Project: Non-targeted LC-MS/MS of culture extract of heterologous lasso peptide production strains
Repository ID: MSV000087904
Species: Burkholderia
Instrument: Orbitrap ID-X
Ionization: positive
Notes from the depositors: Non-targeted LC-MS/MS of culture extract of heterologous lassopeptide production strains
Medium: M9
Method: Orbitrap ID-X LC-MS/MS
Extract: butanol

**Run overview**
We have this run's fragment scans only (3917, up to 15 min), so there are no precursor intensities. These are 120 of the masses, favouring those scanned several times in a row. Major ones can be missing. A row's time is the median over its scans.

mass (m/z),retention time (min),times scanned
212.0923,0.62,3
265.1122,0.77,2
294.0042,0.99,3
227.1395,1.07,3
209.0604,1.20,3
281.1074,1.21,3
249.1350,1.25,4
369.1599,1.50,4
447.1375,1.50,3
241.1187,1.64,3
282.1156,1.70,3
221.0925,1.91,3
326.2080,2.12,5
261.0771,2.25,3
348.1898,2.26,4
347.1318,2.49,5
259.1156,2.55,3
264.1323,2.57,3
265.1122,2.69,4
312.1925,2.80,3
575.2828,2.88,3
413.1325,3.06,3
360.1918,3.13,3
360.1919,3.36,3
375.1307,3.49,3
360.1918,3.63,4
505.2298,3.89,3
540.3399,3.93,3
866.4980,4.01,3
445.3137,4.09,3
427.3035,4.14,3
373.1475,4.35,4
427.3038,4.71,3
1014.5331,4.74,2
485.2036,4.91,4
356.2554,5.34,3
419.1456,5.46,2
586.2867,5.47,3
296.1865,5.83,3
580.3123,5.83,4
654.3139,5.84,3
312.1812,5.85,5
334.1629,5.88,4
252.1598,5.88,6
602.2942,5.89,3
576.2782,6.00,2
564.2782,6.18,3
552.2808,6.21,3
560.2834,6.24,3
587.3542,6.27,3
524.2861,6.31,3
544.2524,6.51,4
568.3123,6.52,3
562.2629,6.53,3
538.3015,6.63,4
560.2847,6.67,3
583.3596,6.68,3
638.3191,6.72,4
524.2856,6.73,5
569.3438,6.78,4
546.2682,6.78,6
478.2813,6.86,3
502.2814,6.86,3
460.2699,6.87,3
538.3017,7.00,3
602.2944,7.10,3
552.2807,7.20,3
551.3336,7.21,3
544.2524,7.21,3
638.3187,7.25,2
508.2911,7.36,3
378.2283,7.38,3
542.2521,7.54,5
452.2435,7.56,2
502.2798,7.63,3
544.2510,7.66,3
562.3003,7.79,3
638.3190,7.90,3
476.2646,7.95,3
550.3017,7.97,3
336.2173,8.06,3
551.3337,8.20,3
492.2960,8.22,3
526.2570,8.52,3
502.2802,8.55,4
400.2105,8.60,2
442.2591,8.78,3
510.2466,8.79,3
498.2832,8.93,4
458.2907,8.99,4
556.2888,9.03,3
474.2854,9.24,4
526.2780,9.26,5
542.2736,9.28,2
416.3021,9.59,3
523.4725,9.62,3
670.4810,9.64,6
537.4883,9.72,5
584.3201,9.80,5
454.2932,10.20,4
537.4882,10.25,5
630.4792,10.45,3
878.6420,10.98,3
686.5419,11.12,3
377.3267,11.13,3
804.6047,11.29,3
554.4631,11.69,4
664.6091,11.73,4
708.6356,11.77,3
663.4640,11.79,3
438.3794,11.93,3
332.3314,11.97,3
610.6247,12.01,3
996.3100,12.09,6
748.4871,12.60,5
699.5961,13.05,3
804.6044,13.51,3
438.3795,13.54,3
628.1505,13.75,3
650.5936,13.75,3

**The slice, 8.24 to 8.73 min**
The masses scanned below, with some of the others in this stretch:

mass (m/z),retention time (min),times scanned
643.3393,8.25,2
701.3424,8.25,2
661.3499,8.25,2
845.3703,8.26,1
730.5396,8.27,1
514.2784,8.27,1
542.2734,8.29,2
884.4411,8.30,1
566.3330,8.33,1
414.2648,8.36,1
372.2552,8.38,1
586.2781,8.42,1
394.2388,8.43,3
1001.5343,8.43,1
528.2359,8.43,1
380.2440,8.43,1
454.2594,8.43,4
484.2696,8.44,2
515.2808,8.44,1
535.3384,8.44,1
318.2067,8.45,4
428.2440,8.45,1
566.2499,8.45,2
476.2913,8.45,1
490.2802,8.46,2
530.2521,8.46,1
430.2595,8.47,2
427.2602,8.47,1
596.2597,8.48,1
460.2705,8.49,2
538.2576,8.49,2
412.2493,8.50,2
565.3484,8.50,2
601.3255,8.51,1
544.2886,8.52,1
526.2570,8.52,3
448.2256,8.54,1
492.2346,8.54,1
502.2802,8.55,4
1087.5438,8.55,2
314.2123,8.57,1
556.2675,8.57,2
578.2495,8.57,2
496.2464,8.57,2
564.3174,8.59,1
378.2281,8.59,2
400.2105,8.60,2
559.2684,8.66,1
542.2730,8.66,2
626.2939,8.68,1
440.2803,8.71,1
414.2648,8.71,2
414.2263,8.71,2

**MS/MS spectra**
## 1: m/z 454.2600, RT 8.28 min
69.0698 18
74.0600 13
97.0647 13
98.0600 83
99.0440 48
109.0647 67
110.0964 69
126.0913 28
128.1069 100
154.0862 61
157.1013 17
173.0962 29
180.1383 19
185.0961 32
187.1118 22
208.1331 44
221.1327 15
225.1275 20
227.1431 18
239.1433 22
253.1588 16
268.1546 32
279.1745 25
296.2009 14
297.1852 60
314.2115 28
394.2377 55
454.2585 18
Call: The ion is C27H36NO5+. Estimated probability 0.99.
Assigned peaks:
69.0698 C5H9+
74.0600 C3H8NO+
97.0647 C6H9O+
98.0600 C5H8NO+
99.0440 C5H7O2+
109.0647 C7H9O+
110.0964 C7H12N+
126.0913 C7H12NO+
128.1069 C7H14NO+
154.0862 C8H12NO2+
157.1013 C12H13+
173.0962 C12H13O+
180.1383 C11H18NO+
185.0961 C13H13O+
187.1118 C13H15O+
208.1331 C12H18NO2+
221.1327 C17H17+
225.1275 C16H17O+
227.1431 C16H19O+
239.1433 C17H19O+
253.1588 C18H21O+
268.1546 C14H22NO4+
279.1745 C20H23O+
296.2009 C20H26NO+
297.1852 C20H25O2+
314.2115 C20H28NO2+
394.2377 C25H32NO3+ loss of C2H4O2
454.2585 precursor

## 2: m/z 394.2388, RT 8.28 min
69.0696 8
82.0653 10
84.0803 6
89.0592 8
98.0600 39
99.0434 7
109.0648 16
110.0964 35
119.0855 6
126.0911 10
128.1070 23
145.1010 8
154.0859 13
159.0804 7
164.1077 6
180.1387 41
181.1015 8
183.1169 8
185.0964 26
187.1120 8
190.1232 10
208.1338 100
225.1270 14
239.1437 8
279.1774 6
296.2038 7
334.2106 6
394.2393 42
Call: Ranked ion formulas (unconfirmed): C25H32NO3+ 0.86. If C25H32NO3+: assigned ions: 239.1437 C17H19O+, 225.1270 C16H17O+, 208.1338 C12H18NO2+, 190.1232 C12H16NO+, 187.1120 C13H15O+, 185.0964 C13H13O+, 183.1169 C14H15+, 181.1015 C14H13+, 180.1387 C11H18NO+, 164.1077 C10H14NO+, 159.0804 C11H11O+, 154.0859 C8H12NO2+, 145.1010 C11H13+, 128.1070 C7H14NO+, 126.0911 C7H12NO+, 119.0855 C9H11+, 110.0964 C7H12N+, 109.0648 C7H9O+, 99.0434 C5H7O2+, 98.0600 C5H8NO+, 84.0803 C5H10N+, 82.0653 C5H8N+, 69.0696 C5H9+.

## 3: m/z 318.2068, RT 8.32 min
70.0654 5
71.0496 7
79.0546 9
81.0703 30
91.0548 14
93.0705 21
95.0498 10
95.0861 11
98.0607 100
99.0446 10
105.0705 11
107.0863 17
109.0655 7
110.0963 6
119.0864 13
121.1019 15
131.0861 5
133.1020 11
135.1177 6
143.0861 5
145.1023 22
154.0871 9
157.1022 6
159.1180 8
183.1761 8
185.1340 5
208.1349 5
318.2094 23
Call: The ion is C19H28NO3+. Estimated probability 0.99.
Assigned peaks:
70.0654 C4H8N+
71.0496 C4H7O+
79.0546 C6H7+
81.0703 C6H9+
91.0548 C7H7+
93.0705 C7H9+
95.0498 C6H7O+
95.0861 C7H11+
98.0607 C5H8NO+
99.0446 C5H7O2+
105.0705 C8H9+
107.0863 C8H11+
109.0655 C7H9O+
110.0963 C7H12N+
119.0864 C9H11+
121.1019 C9H13+
131.0861 C10H11+
133.1020 C10H13+
135.1177 C10H15+
143.0861 C11H11+
154.0871 C8H12NO2+
318.2094 precursor

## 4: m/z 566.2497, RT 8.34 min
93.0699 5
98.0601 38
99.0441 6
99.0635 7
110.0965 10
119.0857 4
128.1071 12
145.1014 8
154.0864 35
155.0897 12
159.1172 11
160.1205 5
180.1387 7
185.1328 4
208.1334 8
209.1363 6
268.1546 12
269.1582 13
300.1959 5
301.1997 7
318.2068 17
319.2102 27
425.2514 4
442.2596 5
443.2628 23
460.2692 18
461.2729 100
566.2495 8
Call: Best ion formula, uncertain: C27H42ClNNaO8+. This scan alone may not settle the call. Estimated probability 0.63.
Assigned peaks:
93.0699 C7H9+
98.0601 C5H8NO+
99.0441 C5H7O2+
110.0965 C7H12N+
119.0857 C9H11+
128.1071 C7H14NO+
145.1014 C11H13+
154.0864 C8H12NO2+
159.1172 C12H15+
180.1387 C11H18NO+
185.1328 C14H17+
208.1334 C12H18NO2+
268.1546 C14H22NO4+
269.1582 C11H25O7+
300.1959 C19H26NO2+
318.2068 C19H28NO3+
319.2102 C16H31O6+
442.2596 C26H36NO5+
460.2692 C26H38NO6+
461.2729 C24H40NNaO6+•
566.2495 precursor
Structure candidates for C27H42ClNO8 [M+Na]+, most likely first:
CC(=O)OC(C)C=CC(=O)NC1CC(C)C(CC=C(C)C=CC2OC(C)(O)CC(O)(CCl)C2O)OC1C (0.22)
not listed (0.78)

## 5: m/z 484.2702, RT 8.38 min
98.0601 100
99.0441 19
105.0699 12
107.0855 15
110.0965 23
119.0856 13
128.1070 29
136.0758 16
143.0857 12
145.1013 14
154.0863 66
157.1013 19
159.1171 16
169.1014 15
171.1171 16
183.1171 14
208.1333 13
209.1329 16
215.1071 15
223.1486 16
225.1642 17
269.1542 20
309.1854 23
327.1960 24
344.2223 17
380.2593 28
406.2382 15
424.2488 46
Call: [M+H-2H2O]+ of C28H41NO8; a weak lead is Thailanstatin D, CC(=O)OC(C)C=CC(=O)NC1CC(C)C(CC=C(C)C=CC2CC3(CO3)CC(CC(=O)O)O2)OC1C or something close to it. Estimated probability 0.50.
Assigned peaks:
98.0601 C5H8NO+
99.0441 C5H7O2+
105.0699 C8H9+
107.0855 C8H11+
110.0965 C7H12N+
119.0856 C9H11+
128.1070 C7H14NO+
136.0758 C8H10NO+
143.0857 C11H11+
145.1013 C11H13+
154.0863 C8H12NO2+
157.1013 C12H13+
159.1171 C12H15+
169.1014 C13H13+
171.1171 C13H15+
183.1171 C14H15+
208.1333 C12H18NO2+
209.1329 C16H17+
215.1071 C14H15O2+
223.1486 C17H19+
225.1642 C17H21+
269.1542 C18H21O2+
309.1854 C21H25O2+
327.1960 C21H27O3+
344.2223 C21H30NO3+
380.2593 C25H34NO2+
406.2382 C26H32NO3+ loss of C2H6O3
424.2488 C26H34NO4+ loss of C2H4O2

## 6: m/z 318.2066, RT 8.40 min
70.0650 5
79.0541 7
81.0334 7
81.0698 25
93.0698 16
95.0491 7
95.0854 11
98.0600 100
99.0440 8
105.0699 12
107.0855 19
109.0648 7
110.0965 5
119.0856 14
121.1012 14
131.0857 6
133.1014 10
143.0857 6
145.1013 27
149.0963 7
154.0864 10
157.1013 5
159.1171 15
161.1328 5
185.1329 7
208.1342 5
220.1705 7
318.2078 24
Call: The ion is C19H28NO3+. Estimated probability 0.99.
Assigned peaks:
70.0650 C4H8N+
79.0541 C6H7+
81.0334 C5H5O+
81.0698 C6H9+
93.0698 C7H9+
95.0491 C6H7O+
95.0854 C7H11+
98.0600 C5H8NO+
99.0440 C5H7O2+
105.0699 C8H9+
107.0855 C8H11+
109.0648 C7H9O+
110.0965 C7H12N+
119.0856 C9H11+
121.1012 C9H13+
131.0857 C10H11+
133.1014 C10H13+
143.0857 C11H11+
145.1013 C11H13+
149.0963 C10H13O+
154.0864 C8H12NO2+
157.1013 C12H13+
159.1171 C12H15+
161.1328 C12H17+
185.1329 C14H17+
220.1705 C14H22NO+ loss of C5H6O2
318.2078 precursor

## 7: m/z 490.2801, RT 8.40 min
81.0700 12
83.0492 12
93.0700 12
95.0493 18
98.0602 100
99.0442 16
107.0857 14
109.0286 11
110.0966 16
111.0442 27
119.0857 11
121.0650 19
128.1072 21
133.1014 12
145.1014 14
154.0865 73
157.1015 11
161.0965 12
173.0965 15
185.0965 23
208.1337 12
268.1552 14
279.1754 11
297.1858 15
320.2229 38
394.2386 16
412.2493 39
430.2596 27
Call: Likely formula C27H39NO7 ([M+H]+, ion C27H40NO7+). Estimated probability 0.81.
Assigned peaks:
81.0700 C6H9+
83.0492 C5H7O+
93.0700 C7H9+
95.0493 C6H7O+
98.0602 C5H8NO+
99.0442 C5H7O2+
107.0857 C8H11+
109.0286 C6H5O2+
110.0966 C7H12N+
111.0442 C6H7O2+
119.0857 C9H11+
121.0650 C8H9O+
128.1072 C7H14NO+
133.1014 C10H13+
145.1014 C11H13+
154.0865 C8H12NO2+
157.1015 C12H13+
161.0965 C11H13O+
173.0965 C12H13O+
185.0965 C13H13O+
208.1337 C12H18NO2+
268.1552 C14H22NO4+
279.1754 C20H23O+
297.1858 C20H25O2+
320.2229 C19H30NO3+
394.2386 C25H32NO3+
412.2493 C25H34NO4+ loss of C2H6O3
430.2596 C25H36NO5+ loss of C2H4O2
Structure candidates, most likely first:
CC(=O)OC(C)C=CC(=O)NC1CC(C)C(CC=C(C)C=CC2OC(C)(O)CC3(CO3)C2O)OC1C as [M+H-H2O]+ (0.18)
CC(=O)OC(C)C=CC(=O)NC1CC(C)C(CC=C(C)C=CC2OC(C)=CC3(CO3)C2O)OC1C as [M+H]+ (in silico) (0.03)
not listed (0.79)

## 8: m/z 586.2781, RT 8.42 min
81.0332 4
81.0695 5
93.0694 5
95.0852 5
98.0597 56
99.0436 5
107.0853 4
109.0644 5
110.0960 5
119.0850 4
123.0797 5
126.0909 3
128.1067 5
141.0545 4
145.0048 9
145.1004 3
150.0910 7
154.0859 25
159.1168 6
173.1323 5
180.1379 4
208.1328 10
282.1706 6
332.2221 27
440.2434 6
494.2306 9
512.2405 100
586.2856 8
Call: Likely formula C29H44ClNO9 ([M+H]+, ion C29H45ClNO9+). Estimated probability 0.87. Class: Organooxygen compounds.
Assigned peaks:
81.0695 C6H9+
93.0694 C7H9+
95.0852 C7H11+
98.0597 C5H8NO+
99.0436 C5H7O2+
107.0853 C8H11+
109.0644 C7H9O+
110.0960 C7H12N+
119.0850 C9H11+
123.0797 C8H11O+
128.1067 C7H14NO+
141.0545 C7H9O3+
145.0048 C6H6ClO2+
150.0910 C9H12NO+
154.0859 C8H12NO2+
159.1168 C12H15+
173.1323 C13H17+
180.1379 C11H18NO+
208.1328 C12H18NO2+
282.1706 C15H24NO4+
332.2221 C20H30NO3+
440.2434 C26H34NO5+
494.2306 C26H37ClNO6+ loss of C3H8O3
512.2405 C26H39ClNO7+ loss of C3H6O2
Structure candidates for C29H44ClNO9 [M+H]+, most likely first:
CCC(=O)OC(C)C=CC(=O)NC1CC(C)C(CC=C(C)C=CC2OC(CC(=O)O)CC(O)(CCl)C2O)OC1C (in silico) (0.10)
not listed (0.90)

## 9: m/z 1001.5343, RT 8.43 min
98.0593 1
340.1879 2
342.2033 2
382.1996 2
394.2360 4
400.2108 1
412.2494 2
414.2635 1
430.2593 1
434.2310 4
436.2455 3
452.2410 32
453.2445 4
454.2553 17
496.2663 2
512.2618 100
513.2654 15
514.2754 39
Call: Likely formula C27H39NO7 ([2M+Na]+, ion C54H78N2NaO14+). Another ion of the same compound would help confirm this. Estimated probability 0.76.
Assigned peaks:
454.2553 C25H37NNaO5+

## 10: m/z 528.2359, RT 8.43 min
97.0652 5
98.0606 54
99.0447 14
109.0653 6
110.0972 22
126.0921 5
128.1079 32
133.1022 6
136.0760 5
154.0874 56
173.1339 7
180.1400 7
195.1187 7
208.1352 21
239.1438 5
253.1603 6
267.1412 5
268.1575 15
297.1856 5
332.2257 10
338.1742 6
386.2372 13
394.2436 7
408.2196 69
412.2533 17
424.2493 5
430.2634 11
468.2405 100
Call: Comes out with scan 9, and the two masses fit one molecule, C27H39NO7, as [2M+Na]+ there and [M+K]+ here. The ion is then C27H39KNO7+.

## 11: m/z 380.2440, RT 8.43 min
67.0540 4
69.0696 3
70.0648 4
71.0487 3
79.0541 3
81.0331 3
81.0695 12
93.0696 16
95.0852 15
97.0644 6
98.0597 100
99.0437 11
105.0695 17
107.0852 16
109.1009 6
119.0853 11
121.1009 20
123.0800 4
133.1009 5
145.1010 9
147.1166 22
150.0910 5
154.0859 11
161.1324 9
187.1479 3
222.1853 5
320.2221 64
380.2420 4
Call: The ion is C21H34NO5+. Estimated probability 1.00.
Assigned peaks:
81.0695 C6H9+
93.0696 C7H9+
95.0852 C7H11+
97.0644 C6H9O+
98.0597 C5H8NO+
99.0437 C5H7O2+
105.0695 C8H9+
107.0852 C8H11+
109.1009 C8H13+
119.0853 C9H11+
121.1009 C9H13+
133.1009 C10H13+
145.1010 C11H13+
147.1166 C11H15+
150.0910 C9H12NO+
154.0859 C8H12NO2+
161.1324 C12H17+
222.1853 C14H24NO+
320.2221 C19H30NO3+ loss of C2H4O2
380.2420 precursor

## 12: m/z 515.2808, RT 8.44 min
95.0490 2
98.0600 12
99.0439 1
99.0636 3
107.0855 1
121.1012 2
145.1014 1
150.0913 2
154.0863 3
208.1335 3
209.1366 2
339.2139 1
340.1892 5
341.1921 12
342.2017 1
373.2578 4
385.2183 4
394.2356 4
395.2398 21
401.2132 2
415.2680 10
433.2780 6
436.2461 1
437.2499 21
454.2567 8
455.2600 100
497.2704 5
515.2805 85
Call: Mass differences fit C2H4O2 to 455.2600. Low-mass fragments fit 98.0600 C5H8NO+.

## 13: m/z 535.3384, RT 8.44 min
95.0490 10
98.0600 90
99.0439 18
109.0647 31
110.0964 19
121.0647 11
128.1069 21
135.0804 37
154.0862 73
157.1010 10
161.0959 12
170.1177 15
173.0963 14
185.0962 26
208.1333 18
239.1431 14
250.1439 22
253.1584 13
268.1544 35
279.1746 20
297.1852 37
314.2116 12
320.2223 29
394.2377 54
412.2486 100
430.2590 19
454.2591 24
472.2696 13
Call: Likely formula C29H43NO7 ([M+NH4]+, ion C29H47N2O7+). Estimated probability 0.94.
Assigned peaks:
95.0490 C6H7O+
98.0600 C5H8NO+
99.0439 C5H7O2+
109.0647 C7H9O+
110.0964 C7H12N+
121.0647 C8H9O+
128.1069 C7H14NO+
135.0804 C9H11O+
154.0862 C8H12NO2+
157.1010 C12H13+
161.0959 C11H13O+
170.1177 C9H16NO2+
173.0963 C12H13O+
185.0962 C13H13O+
208.1333 C12H18NO2+
239.1431 C17H19O+
250.1439 C14H20NO3+
253.1584 C18H21O+
268.1544 C14H22NO4+
279.1746 C20H23O+
297.1852 C20H25O2+
314.2116 C20H28NO2+
320.2223 C19H30NO3+
430.2590 C25H36NO5+
454.2591 C27H36NO5+
472.2696 C27H38NO6+

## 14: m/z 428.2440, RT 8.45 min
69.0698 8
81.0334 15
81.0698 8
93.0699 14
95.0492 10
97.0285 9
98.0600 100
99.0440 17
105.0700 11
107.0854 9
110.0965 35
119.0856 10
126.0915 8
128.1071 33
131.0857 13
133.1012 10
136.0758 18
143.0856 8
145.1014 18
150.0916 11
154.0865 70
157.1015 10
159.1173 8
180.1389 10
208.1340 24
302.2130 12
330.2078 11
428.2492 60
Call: Ranked ion formulas (unconfirmed): C25H34NO5+ 0.88. If C25H34NO5+: assigned product ions: 208.1340 C12H18NO2+, 180.1389 C11H18NO+, 159.1173 C12H15+, 157.1015 C12H13+, 154.0865 C8H12NO2+, 150.0916 C9H12NO+, 145.1014 C11H13+, 143.0856 C11H11+, 136.0758 C8H10NO+, 133.1012 C10H13+, 131.0857 C10H11+, 128.1071 C7H14NO+, 126.0915 C7H12NO+, 119.0856 C9H11+, 110.0965 C7H12N+, 107.0854 C8H11+, 105.0700 C8H9+, 99.0440 C5H7O2+, 98.0600 C5H8NO+, 97.0285 C5H5O2+, 95.0492 C6H7O+, 93.0699 C7H9+, 81.0698 C6H9+, 81.0334 C5H5O+, 69.0698 C5H9+.

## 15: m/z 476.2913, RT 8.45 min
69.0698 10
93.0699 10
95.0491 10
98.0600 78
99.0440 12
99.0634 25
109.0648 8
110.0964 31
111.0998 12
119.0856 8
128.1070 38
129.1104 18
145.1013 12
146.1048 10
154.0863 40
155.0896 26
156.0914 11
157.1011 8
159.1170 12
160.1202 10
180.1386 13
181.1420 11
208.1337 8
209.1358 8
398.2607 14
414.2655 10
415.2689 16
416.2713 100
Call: Best ion formula, uncertain: C27H40NO6+. What was isolated is the M+2 isotope of that ion. Estimated probability 0.72.

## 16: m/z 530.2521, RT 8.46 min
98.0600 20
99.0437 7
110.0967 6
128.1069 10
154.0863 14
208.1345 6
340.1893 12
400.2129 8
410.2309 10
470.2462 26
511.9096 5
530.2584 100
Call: Low-mass fragments fit 154.0863 C8H12NO2+, 128.1069 C7H14NO+, 110.0967 C7H12N+, 98.0600 C5H8NO+.

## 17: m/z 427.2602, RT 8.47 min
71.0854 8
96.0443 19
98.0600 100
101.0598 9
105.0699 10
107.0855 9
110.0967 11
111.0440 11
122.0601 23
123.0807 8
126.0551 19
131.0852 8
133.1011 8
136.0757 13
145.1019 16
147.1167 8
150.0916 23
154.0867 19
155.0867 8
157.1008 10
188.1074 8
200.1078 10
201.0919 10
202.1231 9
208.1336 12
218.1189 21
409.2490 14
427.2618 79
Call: Ranked ion formulas (unconfirmed): C25H35N2O4+ 0.82. If right, neutral C25H34N2O4, [M+H]+. If C25H35N2O4+: assigned ions: 409.2490 C25H33N2O3+, 208.1336 C12H18NO2+, 202.1231 C13H16NO+, 201.0919 C13H13O2+, 200.1078 C13H14NO+, 188.1074 C12H14NO+, 157.1008 C12H13+, 154.0867 C8H12NO2+, 150.0916 C9H12NO+, 147.1167 C11H15+, 145.1019 C11H13+, 136.0757 C8H10NO+, 133.1011 C10H13+, 131.0852 C10H11+, 126.0551 C6H8NO2+, 123.0807 C8H11O+, 122.0601 C7H8NO+, 111.0440 C6H7O2+, 110.0967 C7H12N+, 107.0855 C8H11+, 105.0699 C8H9+, 101.0598 C5H9O2+, 98.0600 C5H8NO+, 96.0443 C5H6NO+, 71.0854 C5H11+. Mass differences fit H2O to 409.2490.

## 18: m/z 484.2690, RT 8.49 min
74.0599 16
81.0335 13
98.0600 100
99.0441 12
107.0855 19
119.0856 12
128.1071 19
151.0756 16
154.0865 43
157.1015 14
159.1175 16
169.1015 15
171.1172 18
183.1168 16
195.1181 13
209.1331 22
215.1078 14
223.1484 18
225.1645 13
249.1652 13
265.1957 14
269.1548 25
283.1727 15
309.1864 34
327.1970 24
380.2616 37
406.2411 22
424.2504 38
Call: Likely formula C28H41NO8 ([M+H-2H2O]+, ion C28H38NO6+). Estimated probability 0.75.
Assigned peaks:
74.0599 C3H8NO+
81.0335 C5H5O+
98.0600 C5H8NO+
99.0441 C5H7O2+
107.0855 C8H11+
119.0856 C9H11+
128.1071 C7H14NO+
151.0756 C9H11O2+
154.0865 C8H12NO2+
157.1015 C12H13+
159.1175 C12H15+
169.1015 C13H13+
171.1172 C13H15+
183.1168 C14H15+
209.1331 C16H17+
223.1484 C17H19+
225.1645 C17H21+
265.1957 C20H25+

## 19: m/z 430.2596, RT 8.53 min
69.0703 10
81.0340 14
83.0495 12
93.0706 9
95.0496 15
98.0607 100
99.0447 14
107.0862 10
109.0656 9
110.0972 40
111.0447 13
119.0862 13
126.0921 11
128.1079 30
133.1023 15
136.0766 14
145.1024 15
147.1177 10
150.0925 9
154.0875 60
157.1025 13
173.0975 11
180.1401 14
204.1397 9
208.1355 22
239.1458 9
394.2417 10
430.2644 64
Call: Low-mass fragments fit 119.0862 C9H11+, 111.0447 C6H7O2+, 107.0862 C8H11+, 99.0447 C5H7O2+, 98.0607 C5H8NO+, 95.0496 C6H7O+, 93.0706 C7H9+, 83.0495 C5H7O+, 81.0340 C5H5O+, 69.0703 C5H9+.

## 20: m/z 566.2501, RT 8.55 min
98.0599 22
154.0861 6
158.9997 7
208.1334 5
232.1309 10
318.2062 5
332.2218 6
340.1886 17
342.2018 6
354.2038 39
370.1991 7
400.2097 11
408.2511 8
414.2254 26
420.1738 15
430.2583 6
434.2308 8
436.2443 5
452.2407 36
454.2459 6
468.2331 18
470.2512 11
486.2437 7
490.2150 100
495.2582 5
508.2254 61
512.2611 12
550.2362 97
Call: The ion is C27H42ClNNaO8+. This scan alone may not settle the call.

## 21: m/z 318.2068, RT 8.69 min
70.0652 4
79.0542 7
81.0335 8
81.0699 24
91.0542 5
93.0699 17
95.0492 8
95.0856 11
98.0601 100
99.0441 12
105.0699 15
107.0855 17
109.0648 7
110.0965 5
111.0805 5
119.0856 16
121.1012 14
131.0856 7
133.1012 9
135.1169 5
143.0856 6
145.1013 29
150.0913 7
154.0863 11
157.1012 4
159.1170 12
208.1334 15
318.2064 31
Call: The ion is C19H28NO3+. Possibly formed in the source. Estimated probability 0.99.
Assigned peaks:
70.0652 C4H8N+
79.0542 C6H7+
81.0335 C5H5O+
81.0699 C6H9+
91.0542 C7H7+
93.0699 C7H9+
95.0492 C6H7O+
95.0856 C7H11+
98.0601 C5H8NO+
99.0441 C5H7O2+
105.0699 C8H9+
107.0855 C8H11+
109.0648 C7H9O+
110.0965 C7H12N+
111.0805 C7H11O+
119.0856 C9H11+
121.1012 C9H13+
131.0856 C10H11+
133.1012 C10H13+
135.1169 C10H15+
143.0856 C11H11+
145.1013 C11H13+
150.0913 C9H12NO+
154.0863 C8H12NO2+
157.1012 C12H13+
159.1170 C12H15+
208.1334 C12H18NO2+
318.2064 precursor

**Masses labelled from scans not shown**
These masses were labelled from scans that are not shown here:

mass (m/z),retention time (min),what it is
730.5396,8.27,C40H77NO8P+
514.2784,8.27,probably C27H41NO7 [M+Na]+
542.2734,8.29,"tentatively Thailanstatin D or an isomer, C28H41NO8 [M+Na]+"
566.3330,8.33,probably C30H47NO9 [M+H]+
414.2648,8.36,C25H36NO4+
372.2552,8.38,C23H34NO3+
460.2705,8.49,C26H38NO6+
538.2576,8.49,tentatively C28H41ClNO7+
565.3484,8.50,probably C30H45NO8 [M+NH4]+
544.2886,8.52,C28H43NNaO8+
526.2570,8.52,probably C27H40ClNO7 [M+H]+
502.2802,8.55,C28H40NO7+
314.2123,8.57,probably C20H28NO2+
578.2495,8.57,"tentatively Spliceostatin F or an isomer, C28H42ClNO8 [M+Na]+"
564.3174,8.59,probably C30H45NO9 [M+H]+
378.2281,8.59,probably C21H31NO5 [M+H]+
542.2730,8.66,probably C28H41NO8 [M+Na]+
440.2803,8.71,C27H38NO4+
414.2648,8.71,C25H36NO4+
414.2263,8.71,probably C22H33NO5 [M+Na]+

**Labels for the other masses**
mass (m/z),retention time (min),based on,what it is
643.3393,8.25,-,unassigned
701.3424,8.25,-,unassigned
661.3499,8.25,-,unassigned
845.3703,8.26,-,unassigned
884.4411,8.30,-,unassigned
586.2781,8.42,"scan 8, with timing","probably C29H44ClNO9 [M+H]+, though it may just be [M+K]+ of the molecule that gives 565.3484 (C30H45NO8)"
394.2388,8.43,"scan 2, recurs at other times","unassigned (perhaps background, or a peak's tail)"
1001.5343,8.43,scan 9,probably C27H39NO7 [2M+Na]+
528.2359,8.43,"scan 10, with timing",probably [M+K]+ of the molecule that gives 1001.5343 (C27H39NO7)
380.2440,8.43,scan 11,C21H34NO5+
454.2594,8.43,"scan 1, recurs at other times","C27H36NO5+ (perhaps background, or a peak's tail)"
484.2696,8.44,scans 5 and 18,"tentatively Thailanstatin D or an isomer, C28H41NO8 [M+H-2H2O]+"
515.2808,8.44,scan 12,unassigned
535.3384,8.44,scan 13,probably C29H43NO7 [M+NH4]+
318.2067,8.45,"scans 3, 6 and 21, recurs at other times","C19H28NO3+ (perhaps background, or a peak's tail)"
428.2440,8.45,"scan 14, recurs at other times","unassigned (perhaps background, or a peak's tail)"
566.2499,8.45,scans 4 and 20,tentatively C27H42ClNNaO8+
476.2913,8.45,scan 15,perhaps an isotope peak of C27H40NO6+
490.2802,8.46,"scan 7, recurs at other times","probably C27H39NO7 [M+H]+ (perhaps background, or a peak's tail)"
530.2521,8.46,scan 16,unassigned
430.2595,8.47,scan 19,unassigned
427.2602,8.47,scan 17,unassigned
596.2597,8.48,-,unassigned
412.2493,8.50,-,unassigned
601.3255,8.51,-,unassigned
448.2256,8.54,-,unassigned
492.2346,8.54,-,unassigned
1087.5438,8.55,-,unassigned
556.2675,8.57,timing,probably [M+H]+ of the molecule that gives 578.2495 (tentatively Spliceostatin F or an isomer)
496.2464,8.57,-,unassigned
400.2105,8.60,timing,probably [M+Na]+ of the molecule that gives 378.2281 (C21H31NO5)
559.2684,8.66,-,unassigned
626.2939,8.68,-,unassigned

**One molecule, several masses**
- At 8.43 min, 2 masses probably come from one molecule, C27H39NO7: 1001.5343 [2M+Na]+ and 528.2359 [M+K]+.
- At 8.57 min, 2 masses probably come from one molecule, tentatively Spliceostatin F or an isomer (C28H42ClNO8): 578.2495 [M+Na]+ and 556.2675 [M+H]+.
- At 8.59 min, 2 masses probably come from one molecule, C21H31NO5: 378.2281 [M+H]+ and 400.2105 [M+Na]+.